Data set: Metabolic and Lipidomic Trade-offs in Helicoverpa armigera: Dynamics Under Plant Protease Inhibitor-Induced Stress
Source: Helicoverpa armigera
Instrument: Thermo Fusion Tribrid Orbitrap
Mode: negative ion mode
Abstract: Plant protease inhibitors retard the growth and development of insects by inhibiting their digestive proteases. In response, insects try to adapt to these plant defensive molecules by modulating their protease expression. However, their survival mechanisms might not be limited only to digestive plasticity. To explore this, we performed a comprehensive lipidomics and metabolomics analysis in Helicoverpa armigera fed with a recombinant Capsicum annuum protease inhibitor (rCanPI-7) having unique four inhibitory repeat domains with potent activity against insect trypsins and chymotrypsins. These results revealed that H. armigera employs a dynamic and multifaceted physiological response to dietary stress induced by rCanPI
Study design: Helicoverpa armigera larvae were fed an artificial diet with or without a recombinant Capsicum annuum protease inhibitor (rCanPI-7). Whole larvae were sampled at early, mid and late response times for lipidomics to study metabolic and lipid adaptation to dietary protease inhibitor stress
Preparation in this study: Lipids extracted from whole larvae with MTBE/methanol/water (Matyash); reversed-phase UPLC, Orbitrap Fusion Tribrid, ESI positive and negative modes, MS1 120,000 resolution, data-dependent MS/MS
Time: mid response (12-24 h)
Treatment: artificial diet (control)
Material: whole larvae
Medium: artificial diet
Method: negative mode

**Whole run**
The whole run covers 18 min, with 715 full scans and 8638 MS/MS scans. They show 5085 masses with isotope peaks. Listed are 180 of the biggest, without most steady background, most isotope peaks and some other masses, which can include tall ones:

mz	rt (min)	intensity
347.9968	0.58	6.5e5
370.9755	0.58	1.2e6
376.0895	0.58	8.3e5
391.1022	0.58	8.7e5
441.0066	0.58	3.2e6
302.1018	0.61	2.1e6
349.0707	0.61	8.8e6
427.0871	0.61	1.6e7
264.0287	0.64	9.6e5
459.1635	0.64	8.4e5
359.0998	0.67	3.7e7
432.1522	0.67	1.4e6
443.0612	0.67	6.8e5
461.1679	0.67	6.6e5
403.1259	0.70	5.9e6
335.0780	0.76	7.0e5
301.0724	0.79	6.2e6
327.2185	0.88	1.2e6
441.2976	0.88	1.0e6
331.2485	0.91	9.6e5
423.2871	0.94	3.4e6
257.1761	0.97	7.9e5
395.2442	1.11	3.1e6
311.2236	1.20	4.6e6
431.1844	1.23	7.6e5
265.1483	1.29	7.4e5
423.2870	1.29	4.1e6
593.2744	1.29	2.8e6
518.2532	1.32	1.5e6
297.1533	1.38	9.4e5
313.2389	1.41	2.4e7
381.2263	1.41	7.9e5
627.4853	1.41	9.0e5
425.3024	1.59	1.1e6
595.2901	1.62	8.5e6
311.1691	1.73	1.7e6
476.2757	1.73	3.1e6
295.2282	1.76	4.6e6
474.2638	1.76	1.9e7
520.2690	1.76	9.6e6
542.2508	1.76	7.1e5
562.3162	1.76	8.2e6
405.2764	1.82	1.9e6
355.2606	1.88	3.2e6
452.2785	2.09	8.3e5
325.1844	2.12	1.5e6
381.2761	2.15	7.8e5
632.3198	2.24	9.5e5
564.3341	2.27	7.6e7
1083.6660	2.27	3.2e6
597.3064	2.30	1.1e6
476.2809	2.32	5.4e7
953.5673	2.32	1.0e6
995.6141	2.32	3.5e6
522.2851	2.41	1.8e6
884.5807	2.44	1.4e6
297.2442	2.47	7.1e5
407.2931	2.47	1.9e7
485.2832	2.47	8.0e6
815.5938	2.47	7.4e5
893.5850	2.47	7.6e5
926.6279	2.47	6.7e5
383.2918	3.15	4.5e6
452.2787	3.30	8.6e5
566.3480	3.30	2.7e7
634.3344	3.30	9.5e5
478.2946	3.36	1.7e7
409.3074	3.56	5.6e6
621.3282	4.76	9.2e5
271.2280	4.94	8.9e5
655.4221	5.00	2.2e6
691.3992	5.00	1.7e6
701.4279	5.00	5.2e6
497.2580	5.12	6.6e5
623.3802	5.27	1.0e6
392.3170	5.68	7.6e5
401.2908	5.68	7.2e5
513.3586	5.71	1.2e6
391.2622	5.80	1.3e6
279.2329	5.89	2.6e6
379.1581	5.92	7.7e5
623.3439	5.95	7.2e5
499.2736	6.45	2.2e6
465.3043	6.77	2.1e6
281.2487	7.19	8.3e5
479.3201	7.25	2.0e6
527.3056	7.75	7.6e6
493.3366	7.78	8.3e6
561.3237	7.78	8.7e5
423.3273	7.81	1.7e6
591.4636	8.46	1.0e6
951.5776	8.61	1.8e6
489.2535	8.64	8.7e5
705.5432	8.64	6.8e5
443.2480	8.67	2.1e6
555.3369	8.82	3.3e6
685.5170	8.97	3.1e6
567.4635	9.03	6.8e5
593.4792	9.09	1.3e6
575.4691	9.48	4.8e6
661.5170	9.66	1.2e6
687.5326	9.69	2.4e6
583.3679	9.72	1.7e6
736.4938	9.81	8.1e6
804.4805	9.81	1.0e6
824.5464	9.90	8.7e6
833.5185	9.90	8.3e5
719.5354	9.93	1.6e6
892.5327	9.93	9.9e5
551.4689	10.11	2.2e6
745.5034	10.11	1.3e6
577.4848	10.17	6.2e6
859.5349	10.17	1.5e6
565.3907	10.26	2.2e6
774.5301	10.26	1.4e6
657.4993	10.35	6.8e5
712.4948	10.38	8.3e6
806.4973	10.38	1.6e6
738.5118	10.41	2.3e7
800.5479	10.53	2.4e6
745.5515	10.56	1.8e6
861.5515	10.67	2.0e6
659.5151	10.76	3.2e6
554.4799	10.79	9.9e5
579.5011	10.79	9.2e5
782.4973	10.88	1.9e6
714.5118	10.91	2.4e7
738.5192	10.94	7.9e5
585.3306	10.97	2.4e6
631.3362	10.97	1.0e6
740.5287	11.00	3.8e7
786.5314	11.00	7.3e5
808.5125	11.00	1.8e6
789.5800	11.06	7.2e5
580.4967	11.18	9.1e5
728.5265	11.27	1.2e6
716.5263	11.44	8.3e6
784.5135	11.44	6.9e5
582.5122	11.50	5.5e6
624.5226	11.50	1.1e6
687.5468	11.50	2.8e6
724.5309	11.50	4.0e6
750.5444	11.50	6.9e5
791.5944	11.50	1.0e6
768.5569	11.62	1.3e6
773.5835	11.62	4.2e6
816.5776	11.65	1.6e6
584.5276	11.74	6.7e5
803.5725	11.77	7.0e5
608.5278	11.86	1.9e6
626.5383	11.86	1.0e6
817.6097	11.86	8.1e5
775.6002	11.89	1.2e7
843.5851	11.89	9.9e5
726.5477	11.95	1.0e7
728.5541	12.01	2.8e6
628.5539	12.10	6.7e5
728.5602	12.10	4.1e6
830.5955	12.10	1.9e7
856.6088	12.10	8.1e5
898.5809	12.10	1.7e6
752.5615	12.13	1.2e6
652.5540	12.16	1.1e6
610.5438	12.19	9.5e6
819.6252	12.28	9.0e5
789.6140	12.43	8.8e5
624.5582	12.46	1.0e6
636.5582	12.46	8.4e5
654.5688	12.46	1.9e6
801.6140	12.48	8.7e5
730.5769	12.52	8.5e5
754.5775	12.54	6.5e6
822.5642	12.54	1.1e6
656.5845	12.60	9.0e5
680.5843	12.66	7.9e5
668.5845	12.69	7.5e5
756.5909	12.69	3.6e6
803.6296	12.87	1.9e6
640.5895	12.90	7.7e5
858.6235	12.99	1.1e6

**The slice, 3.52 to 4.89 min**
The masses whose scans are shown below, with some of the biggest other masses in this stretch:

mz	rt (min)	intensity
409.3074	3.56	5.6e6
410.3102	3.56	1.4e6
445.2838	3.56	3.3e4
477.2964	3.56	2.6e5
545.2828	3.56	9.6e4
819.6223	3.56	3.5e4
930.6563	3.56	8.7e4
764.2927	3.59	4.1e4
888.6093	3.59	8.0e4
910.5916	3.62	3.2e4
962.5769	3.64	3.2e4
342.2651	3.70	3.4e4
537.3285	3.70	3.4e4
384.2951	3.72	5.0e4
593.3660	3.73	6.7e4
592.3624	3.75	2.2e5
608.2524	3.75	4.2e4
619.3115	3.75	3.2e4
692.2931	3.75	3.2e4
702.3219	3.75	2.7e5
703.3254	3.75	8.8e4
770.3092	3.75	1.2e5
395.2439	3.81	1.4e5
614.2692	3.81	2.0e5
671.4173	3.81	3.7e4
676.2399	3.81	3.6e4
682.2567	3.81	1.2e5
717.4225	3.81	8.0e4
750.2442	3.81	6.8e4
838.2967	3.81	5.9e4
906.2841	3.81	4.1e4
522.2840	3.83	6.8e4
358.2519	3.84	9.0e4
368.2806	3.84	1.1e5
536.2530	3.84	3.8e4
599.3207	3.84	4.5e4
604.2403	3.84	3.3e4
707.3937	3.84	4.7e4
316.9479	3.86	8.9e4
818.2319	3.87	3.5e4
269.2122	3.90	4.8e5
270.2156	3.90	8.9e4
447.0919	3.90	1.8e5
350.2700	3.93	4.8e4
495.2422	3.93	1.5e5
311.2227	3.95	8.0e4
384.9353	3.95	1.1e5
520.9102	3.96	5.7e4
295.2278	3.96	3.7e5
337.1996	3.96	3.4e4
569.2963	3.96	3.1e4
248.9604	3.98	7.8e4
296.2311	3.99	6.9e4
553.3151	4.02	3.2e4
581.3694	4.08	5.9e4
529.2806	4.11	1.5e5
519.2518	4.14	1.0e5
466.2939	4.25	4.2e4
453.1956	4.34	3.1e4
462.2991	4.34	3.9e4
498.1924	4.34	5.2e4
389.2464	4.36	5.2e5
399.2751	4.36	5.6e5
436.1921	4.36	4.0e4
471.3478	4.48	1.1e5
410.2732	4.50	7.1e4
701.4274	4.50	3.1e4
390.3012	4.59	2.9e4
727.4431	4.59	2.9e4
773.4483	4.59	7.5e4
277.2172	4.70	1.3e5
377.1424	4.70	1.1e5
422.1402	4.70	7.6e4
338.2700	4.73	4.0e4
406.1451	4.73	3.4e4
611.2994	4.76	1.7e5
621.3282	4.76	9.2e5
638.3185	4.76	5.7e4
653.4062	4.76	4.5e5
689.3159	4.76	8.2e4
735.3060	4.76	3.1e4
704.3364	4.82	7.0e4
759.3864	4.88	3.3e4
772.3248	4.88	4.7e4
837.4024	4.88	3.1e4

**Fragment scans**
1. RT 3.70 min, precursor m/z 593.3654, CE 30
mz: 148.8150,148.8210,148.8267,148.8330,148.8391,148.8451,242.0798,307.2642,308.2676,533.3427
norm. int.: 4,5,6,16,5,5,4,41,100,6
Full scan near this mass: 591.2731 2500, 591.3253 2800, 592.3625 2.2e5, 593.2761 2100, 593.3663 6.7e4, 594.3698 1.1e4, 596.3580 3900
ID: Ion formula C29H55NO9P-; adduct and structure open. What was isolated is the M+1 isotope of that ion.

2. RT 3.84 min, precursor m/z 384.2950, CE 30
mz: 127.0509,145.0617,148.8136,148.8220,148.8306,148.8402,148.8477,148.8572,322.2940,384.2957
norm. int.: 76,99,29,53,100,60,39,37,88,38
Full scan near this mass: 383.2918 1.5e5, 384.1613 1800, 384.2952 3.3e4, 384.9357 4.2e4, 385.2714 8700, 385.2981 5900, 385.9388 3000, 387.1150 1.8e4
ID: Ion formula C21H39N2O4-; adduct and structure open. What was isolated is the M+1 isotope of that ion.

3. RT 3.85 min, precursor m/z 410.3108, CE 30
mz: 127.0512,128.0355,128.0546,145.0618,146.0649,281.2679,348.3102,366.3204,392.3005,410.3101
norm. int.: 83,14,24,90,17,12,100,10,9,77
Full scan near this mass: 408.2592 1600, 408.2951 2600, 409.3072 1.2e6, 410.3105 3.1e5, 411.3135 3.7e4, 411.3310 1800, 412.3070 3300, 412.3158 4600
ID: Precursor loses CO2 to 366.3204, C5H7NO3 to 281.2679. Ion formula C23H41N2O4-; adduct and structure open. Likely class: Carboxylic acids and derivatives. What was isolated is the M+1 isotope of that ion.

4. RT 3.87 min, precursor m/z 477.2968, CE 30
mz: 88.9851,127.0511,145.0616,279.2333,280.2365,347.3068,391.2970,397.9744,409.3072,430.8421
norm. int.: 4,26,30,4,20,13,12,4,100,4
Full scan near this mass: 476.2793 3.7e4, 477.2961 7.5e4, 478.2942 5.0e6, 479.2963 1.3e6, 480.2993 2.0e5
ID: Precursor loses C3H2O3 to 391.2970. Candidate ion formulas, none certain: C26H41N2O6-, score 0.55. If right, neutral C26H42N2O6, [M-H]-. Under C26H41N2O6-: peaks explained: 347.3068 C22H39N2O-, 145.0616 C5H9N2O3-, 127.0511 C5H7N2O2-. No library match.

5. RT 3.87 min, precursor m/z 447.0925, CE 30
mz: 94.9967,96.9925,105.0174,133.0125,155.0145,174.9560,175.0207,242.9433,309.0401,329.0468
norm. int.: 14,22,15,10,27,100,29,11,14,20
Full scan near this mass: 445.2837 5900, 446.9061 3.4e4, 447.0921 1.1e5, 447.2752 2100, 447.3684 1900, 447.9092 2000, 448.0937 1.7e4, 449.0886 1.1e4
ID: Reads as inorganic or metal-containing ion. A better scan would help confirm this.

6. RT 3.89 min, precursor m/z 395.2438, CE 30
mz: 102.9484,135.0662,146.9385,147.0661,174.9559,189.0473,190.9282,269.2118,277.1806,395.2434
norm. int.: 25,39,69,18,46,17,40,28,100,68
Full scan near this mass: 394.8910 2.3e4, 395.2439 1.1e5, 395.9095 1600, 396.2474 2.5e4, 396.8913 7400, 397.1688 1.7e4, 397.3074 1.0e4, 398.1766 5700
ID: Ion formula C22H35O6-; adduct and structure open. Possibly formed in the source.

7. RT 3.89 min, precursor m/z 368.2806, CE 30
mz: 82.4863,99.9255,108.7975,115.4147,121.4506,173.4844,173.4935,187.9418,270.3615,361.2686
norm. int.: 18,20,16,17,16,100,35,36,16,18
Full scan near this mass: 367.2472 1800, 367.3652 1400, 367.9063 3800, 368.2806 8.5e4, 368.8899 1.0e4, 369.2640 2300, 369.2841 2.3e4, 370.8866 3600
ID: Tentative composition C21H38NO4-. Much of the strong signal is not assigned to this ion.

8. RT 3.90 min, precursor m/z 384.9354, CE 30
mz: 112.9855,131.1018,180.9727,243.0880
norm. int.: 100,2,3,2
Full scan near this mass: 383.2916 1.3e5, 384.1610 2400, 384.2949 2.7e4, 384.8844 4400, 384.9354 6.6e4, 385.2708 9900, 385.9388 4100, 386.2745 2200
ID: Reads as inorganic or metal-containing ion.

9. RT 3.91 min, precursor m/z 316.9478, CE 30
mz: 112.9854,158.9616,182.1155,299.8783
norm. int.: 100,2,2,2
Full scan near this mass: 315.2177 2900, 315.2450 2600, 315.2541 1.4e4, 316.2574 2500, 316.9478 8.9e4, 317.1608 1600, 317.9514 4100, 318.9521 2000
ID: Reads as inorganic or metal-containing ion.

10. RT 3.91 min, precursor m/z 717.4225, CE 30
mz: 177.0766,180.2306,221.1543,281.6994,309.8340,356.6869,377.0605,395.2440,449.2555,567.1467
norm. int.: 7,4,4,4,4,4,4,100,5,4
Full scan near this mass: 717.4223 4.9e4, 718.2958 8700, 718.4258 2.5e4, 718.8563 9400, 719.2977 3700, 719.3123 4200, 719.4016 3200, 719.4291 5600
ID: Candidate ion formulas, none certain: C40H61O11-, score 0.74. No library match.

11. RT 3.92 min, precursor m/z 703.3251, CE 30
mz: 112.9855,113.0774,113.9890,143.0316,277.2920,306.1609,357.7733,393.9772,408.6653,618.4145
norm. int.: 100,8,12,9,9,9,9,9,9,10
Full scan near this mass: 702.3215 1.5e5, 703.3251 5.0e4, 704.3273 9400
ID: Candidate ion formulas, none certain: C40H46ClF2N4O3-, score 0.83. If right, neutral C40H47ClF2N4O3, [M-H]-. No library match.

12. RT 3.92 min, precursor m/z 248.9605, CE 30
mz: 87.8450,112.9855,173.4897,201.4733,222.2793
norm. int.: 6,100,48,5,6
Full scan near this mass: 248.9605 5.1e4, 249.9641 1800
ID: Tentative composition C10H2O6P-. Possibly formed in the source. Much of the strong signal is not assigned to this ion.

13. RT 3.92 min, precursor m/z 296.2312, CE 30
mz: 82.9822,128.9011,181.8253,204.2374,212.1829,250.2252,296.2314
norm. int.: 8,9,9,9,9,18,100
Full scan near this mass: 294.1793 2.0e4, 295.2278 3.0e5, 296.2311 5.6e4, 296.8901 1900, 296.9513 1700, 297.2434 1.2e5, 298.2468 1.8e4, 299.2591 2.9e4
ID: Precursor loses CH2O2 to 250.2252. Tentative composition C18H31O3-. What was isolated is the M+1 isotope of that ion.

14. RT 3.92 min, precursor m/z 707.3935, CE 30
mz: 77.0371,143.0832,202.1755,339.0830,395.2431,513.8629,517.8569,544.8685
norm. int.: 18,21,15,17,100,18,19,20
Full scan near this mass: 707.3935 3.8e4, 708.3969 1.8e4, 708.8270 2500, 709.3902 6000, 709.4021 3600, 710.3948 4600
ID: Tentatively Palinavir, CC(C)C(NC(=O)c1ccc2ccccc2n1)C(=O)NC(Cc1ccccc1)C(O)CN1CCC(OCc2ccncc2)CC1C(=O)NC(C)(C)C (C41H52N6O5, [M-H]-).
Structure candidates for C41H52N6O5 [M-H]-, most likely first:
- Palinavir, CC(C)C(NC(=O)c1ccc2ccccc2n1)C(=O)NC(Cc1ccccc1)C(O)CN1CCC(OCc2ccncc2)CC1C(=O)NC(C)(C)C (0.61)
- other (0.39)

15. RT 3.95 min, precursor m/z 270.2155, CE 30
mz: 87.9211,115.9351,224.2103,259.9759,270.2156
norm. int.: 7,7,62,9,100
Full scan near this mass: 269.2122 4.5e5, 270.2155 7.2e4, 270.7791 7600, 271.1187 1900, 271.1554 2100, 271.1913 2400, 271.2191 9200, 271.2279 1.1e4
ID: Precursor loses CH2O2 to 224.2103. Ion formula C16H29O3-; adduct and structure open. What was isolated is the M+1 isotope of that ion.

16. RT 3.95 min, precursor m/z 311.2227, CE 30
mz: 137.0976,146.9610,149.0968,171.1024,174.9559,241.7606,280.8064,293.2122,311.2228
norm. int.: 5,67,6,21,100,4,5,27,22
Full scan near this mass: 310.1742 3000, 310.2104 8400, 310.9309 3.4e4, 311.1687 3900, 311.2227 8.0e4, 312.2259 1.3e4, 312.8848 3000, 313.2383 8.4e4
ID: Precursor loses H2O to 293.2122. Tentative composition C18H31O4-. Much of the strong signal is not assigned to this ion.

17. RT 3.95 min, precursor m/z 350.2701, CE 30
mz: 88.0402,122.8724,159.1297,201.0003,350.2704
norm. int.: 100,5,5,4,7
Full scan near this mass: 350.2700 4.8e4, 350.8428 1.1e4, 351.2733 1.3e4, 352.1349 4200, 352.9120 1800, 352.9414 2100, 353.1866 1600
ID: Probably FA 18:2 amide of alanine, C21H37NO3, as [M-H]-.

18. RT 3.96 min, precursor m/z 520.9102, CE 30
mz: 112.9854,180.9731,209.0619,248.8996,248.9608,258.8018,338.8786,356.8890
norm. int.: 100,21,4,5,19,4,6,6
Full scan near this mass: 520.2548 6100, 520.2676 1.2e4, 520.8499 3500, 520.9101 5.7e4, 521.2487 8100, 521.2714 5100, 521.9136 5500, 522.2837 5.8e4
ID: Reads as inorganic or metal-containing ion.

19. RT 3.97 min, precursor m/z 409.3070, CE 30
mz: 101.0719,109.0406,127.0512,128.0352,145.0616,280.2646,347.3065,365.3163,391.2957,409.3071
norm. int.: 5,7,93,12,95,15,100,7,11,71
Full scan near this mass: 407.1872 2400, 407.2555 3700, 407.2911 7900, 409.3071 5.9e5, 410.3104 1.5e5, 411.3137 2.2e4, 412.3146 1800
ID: Ion formula C23H41N2O4-; adduct and structure open. Likely class: Carboxylic acids and derivatives.

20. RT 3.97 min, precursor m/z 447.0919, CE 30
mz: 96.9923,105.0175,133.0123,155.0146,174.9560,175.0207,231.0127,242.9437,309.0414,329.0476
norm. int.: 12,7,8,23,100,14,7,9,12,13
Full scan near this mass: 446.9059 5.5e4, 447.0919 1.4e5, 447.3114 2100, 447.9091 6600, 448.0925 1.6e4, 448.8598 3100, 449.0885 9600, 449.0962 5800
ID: Reads as inorganic or metal-containing ion. A better scan would help confirm this.

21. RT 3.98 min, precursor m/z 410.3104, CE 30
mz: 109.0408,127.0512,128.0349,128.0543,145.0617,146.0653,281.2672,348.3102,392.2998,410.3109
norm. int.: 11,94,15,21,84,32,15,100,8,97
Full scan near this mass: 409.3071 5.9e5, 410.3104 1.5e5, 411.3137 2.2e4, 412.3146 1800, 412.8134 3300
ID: Precursor loses C5H7NO3 to 281.2672. Ion formula C23H41N2O4-; adduct and structure open. Likely class: Carboxylic acids and derivatives. What was isolated is the M+1 isotope of that ion.

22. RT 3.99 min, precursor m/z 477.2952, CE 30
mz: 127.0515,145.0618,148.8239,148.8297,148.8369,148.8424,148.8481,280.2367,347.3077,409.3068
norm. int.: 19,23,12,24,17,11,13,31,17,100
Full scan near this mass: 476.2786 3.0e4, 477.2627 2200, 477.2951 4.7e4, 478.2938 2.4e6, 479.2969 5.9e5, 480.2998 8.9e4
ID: Appears at about the same time as scan 19, and together they fit one molecule, C23H42N2O4, as [M-H]- there and [M-H+HCOONa]- here. Without that clue: No confident formula. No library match.

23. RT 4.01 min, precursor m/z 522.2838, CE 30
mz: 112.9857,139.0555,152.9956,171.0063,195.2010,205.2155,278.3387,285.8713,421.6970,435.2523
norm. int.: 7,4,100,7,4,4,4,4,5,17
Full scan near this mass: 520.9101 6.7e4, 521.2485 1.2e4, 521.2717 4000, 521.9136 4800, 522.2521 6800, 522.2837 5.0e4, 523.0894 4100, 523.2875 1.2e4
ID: Ion formula C24H45NO9P-; adduct and structure open. Likely class: Glycerophospholipids.

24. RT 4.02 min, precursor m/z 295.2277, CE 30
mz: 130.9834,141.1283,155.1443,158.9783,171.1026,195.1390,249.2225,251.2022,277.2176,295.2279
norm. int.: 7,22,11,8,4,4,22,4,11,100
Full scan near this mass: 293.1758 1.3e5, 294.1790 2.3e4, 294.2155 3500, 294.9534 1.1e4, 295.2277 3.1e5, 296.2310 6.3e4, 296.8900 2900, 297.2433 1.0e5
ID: Fragment formulas: 277.2176 C18H29O2-, 249.2225 C17H29O-, 155.1443 C10H19O-, 141.1283 C9H17O-. Ion formula C18H31O3-; adduct and structure open. Likely class: Fatty Acyls.

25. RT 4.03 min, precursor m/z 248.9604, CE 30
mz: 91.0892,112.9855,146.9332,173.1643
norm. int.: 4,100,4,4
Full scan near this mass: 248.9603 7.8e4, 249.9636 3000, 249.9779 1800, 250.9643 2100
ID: Reads as inorganic or metal-containing ion.

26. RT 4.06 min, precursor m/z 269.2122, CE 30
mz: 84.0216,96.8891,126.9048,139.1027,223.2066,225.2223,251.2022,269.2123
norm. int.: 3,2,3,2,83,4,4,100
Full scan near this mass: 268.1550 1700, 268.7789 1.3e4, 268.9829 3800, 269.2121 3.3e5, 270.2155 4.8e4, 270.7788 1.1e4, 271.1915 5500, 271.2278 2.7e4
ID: Assigned ions: 251.2022 C16H27O2-, 225.2223 C15H29O-, 223.2066 C15H27O-. Ion formula C16H29O3-; adduct and structure open.

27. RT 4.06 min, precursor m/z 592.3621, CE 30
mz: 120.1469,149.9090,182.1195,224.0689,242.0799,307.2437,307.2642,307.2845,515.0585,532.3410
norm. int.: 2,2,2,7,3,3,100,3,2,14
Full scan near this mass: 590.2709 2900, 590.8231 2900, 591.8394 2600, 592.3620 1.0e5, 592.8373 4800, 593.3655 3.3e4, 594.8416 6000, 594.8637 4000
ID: Peaks explained: 532.3410 C27H51NO7P-, 307.2642 C20H35O2-, 224.0689 C7H15NO5P-. [M+HCOO]- of LPC 20:2, C28H54NO7P (rule-based lipid annotation). Double-bond position and branching are not determined.

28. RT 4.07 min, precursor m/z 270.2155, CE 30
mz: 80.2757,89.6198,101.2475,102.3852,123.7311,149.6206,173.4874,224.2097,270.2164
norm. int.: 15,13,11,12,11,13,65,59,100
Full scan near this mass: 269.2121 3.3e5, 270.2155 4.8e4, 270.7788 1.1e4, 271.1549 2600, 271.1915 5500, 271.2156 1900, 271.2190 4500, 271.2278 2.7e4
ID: Precursor loses CH2O2 to 224.2097. Ion formula C16H29O3-; adduct and structure open. What was isolated is the M+1 isotope of that ion.

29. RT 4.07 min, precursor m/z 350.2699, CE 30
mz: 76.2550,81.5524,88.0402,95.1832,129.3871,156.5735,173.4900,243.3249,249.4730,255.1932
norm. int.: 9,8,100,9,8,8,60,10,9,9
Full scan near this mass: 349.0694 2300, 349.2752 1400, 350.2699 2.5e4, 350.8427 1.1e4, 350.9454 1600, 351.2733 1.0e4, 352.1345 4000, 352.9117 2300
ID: Probably FA 18:2 amide of alanine, C21H37NO3, as [M-H]-. A better scan would help confirm this.

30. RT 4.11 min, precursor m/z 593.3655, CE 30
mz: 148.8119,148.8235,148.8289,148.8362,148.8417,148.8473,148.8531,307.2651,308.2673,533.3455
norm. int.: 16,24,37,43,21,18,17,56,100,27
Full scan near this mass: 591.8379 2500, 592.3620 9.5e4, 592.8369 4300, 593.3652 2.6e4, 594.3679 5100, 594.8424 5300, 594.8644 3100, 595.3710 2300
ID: Precursor loses C2H4O2 to 533.3455. Ion formula C29H55NO9P-; adduct and structure open. What was isolated is the M+1 isotope of that ion.

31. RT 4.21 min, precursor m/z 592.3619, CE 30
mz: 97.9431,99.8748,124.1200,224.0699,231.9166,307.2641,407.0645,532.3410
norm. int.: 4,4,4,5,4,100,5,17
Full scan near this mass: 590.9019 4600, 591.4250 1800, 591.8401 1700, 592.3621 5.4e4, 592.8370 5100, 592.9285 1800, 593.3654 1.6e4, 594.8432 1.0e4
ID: LPC 20:2, C28H54NO7P, [M+HCOO]-; lysophosphatidylcholine by its class-specific fragments. The chain is known only by its carbons and double bonds.

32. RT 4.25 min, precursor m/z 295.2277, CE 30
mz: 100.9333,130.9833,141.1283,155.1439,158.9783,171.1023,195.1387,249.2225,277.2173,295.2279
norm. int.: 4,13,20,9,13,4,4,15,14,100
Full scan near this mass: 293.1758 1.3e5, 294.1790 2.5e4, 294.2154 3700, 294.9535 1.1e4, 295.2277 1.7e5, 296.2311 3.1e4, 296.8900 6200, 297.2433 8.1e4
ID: Ion formula C18H31O3-; adduct and structure open. Likely class: Fatty Acyls.

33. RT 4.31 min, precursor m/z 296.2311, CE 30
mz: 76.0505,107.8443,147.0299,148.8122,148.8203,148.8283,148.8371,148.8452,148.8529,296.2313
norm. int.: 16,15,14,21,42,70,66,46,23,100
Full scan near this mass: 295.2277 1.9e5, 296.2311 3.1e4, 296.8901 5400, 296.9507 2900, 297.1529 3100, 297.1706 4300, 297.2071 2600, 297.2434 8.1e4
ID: Ion formula C18H31O3-; adduct and structure open. What was isolated is the M+1 isotope of that ion.

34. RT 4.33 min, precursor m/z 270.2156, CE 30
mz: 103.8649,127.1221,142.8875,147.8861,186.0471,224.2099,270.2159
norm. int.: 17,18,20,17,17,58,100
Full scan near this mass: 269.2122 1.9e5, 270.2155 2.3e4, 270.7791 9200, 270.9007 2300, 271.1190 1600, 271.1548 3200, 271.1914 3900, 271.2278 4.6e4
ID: Precursor loses CH2O2 to 224.2099. Tentative composition C16H29O3-. What was isolated is the M+1 isotope of that ion.

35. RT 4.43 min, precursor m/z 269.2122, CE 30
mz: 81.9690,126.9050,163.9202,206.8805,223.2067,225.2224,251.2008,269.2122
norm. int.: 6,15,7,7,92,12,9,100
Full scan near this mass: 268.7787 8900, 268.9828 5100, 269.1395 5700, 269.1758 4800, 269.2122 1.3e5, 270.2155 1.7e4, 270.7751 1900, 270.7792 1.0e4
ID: Fragment formulas: 251.2008 C16H27O2-, 225.2224 C15H29O-, 223.2067 C15H27O-. Ion formula C16H29O3-; adduct and structure open.

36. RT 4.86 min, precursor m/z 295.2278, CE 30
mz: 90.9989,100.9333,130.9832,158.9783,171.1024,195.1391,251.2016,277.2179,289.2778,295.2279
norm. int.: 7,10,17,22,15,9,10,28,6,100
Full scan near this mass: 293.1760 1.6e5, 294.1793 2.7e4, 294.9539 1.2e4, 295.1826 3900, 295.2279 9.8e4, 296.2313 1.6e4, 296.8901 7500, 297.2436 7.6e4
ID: Precursor loses H2O to 277.2179. Ion formula C18H31O3-; adduct and structure open.

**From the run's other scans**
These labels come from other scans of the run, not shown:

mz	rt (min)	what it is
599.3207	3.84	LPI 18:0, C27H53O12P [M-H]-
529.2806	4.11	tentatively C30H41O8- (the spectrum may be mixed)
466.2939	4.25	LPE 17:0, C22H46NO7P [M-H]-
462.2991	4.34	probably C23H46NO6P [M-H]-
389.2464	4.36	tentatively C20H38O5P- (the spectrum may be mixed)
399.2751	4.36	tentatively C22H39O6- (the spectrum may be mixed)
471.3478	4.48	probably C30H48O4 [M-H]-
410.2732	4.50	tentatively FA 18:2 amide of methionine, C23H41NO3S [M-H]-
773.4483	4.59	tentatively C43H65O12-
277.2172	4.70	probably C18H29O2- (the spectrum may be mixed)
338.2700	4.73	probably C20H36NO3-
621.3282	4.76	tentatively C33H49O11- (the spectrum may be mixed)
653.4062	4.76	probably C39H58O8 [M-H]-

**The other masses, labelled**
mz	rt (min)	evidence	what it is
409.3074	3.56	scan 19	C23H41N2O4-, which with 445.2838, 477.2964 and 819.6223 fits [M-H]- of C23H42N2O4
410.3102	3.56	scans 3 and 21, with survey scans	probably an isotope peak of 409.3074
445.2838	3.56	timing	probably [M+Cl]- of the molecule that gives 409.3074 (C23H42N2O4)
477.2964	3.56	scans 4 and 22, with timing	probably [M-H+HCOONa]- of the molecule that gives 409.3074 (C23H42N2O4)
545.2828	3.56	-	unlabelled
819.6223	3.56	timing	probably [2M-H]- of the molecule that gives 409.3074 (C23H42N2O4)
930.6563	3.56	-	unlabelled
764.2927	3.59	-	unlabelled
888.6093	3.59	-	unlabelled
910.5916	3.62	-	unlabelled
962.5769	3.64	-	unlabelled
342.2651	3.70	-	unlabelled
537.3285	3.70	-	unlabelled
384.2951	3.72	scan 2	perhaps an isotope peak of C21H39N2O4-
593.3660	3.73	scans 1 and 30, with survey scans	probably an isotope peak of 592.3624
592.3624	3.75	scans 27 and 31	LPC 20:2, C28H54NO7P [M+HCOO]-
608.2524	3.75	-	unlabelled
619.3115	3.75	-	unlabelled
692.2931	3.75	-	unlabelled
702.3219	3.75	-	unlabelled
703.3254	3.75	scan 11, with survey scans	probably an isotope peak of 702.3219
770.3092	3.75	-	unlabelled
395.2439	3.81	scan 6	probably C22H35O6-
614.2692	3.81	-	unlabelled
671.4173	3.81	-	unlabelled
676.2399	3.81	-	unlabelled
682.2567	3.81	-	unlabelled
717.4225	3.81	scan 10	unlabelled
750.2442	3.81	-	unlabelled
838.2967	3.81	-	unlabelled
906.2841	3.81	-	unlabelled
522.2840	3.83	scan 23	C24H45NO9P-
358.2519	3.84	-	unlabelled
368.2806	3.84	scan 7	tentatively C21H38NO4- (the spectrum may be mixed)
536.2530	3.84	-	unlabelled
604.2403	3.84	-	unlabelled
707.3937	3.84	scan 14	tentatively Palinavir, C41H52N6O5 [M-H]-
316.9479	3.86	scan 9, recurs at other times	probably an inorganic or metal-containing ion (perhaps background, or a peak's tail)
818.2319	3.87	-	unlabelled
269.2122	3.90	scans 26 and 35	C16H29O3-
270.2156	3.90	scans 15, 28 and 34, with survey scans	probably an isotope peak of 269.2122
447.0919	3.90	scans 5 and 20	probably an inorganic or metal-containing ion
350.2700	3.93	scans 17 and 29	likely FA 18:2 amide of alanine, C21H37NO3 [M-H]-
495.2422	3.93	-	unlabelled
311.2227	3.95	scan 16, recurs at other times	tentatively C18H31O4- (the spectrum may be mixed) (perhaps background, or a peak's tail)
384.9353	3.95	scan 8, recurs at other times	probably an inorganic or metal-containing ion (perhaps background, or a peak's tail)
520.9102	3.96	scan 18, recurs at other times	probably an inorganic or metal-containing ion (perhaps background, or a peak's tail)
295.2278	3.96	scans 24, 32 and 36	C18H31O3-
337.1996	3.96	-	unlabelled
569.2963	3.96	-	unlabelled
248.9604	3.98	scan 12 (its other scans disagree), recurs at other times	tentatively C10H2O6P- (the spectrum may be mixed) (perhaps background, or a peak's tail)
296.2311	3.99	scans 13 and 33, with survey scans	probably an isotope peak of 295.2278
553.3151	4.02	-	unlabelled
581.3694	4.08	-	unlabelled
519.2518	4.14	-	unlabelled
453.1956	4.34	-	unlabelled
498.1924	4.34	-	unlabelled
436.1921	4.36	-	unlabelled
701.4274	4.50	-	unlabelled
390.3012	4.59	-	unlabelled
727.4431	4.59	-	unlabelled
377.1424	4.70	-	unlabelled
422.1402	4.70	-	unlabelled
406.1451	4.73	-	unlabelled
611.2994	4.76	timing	probably [M+Cl]- of the molecule that gives 621.3282 (tentatively C32H48O9)
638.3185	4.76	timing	probably [M+NO3]- of the molecule that gives 621.3282 (tentatively C32H48O9)
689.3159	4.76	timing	probably [M+HCOO+HCOONa]- of the molecule that gives 621.3282 (tentatively C32H48O9)
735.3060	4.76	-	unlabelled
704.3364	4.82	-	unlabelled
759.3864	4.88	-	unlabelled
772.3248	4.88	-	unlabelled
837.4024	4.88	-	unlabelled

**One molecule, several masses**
- At 3.56 min, 4 masses probably come from one molecule, C23H42N2O4: 409.3074 [M-H]-, 445.2838 [M+Cl]-, 477.2964 [M-H+HCOONa]- and 819.6223 [2M-H]-.
- At 4.76 min, 4 masses probably come from one molecule, C32H48O9: 621.3282 [M+HCOO]-, 611.2994 [M+Cl]-, 638.3185 [M+NO3]- and 689.3159 [M+HCOO+HCOONa]-.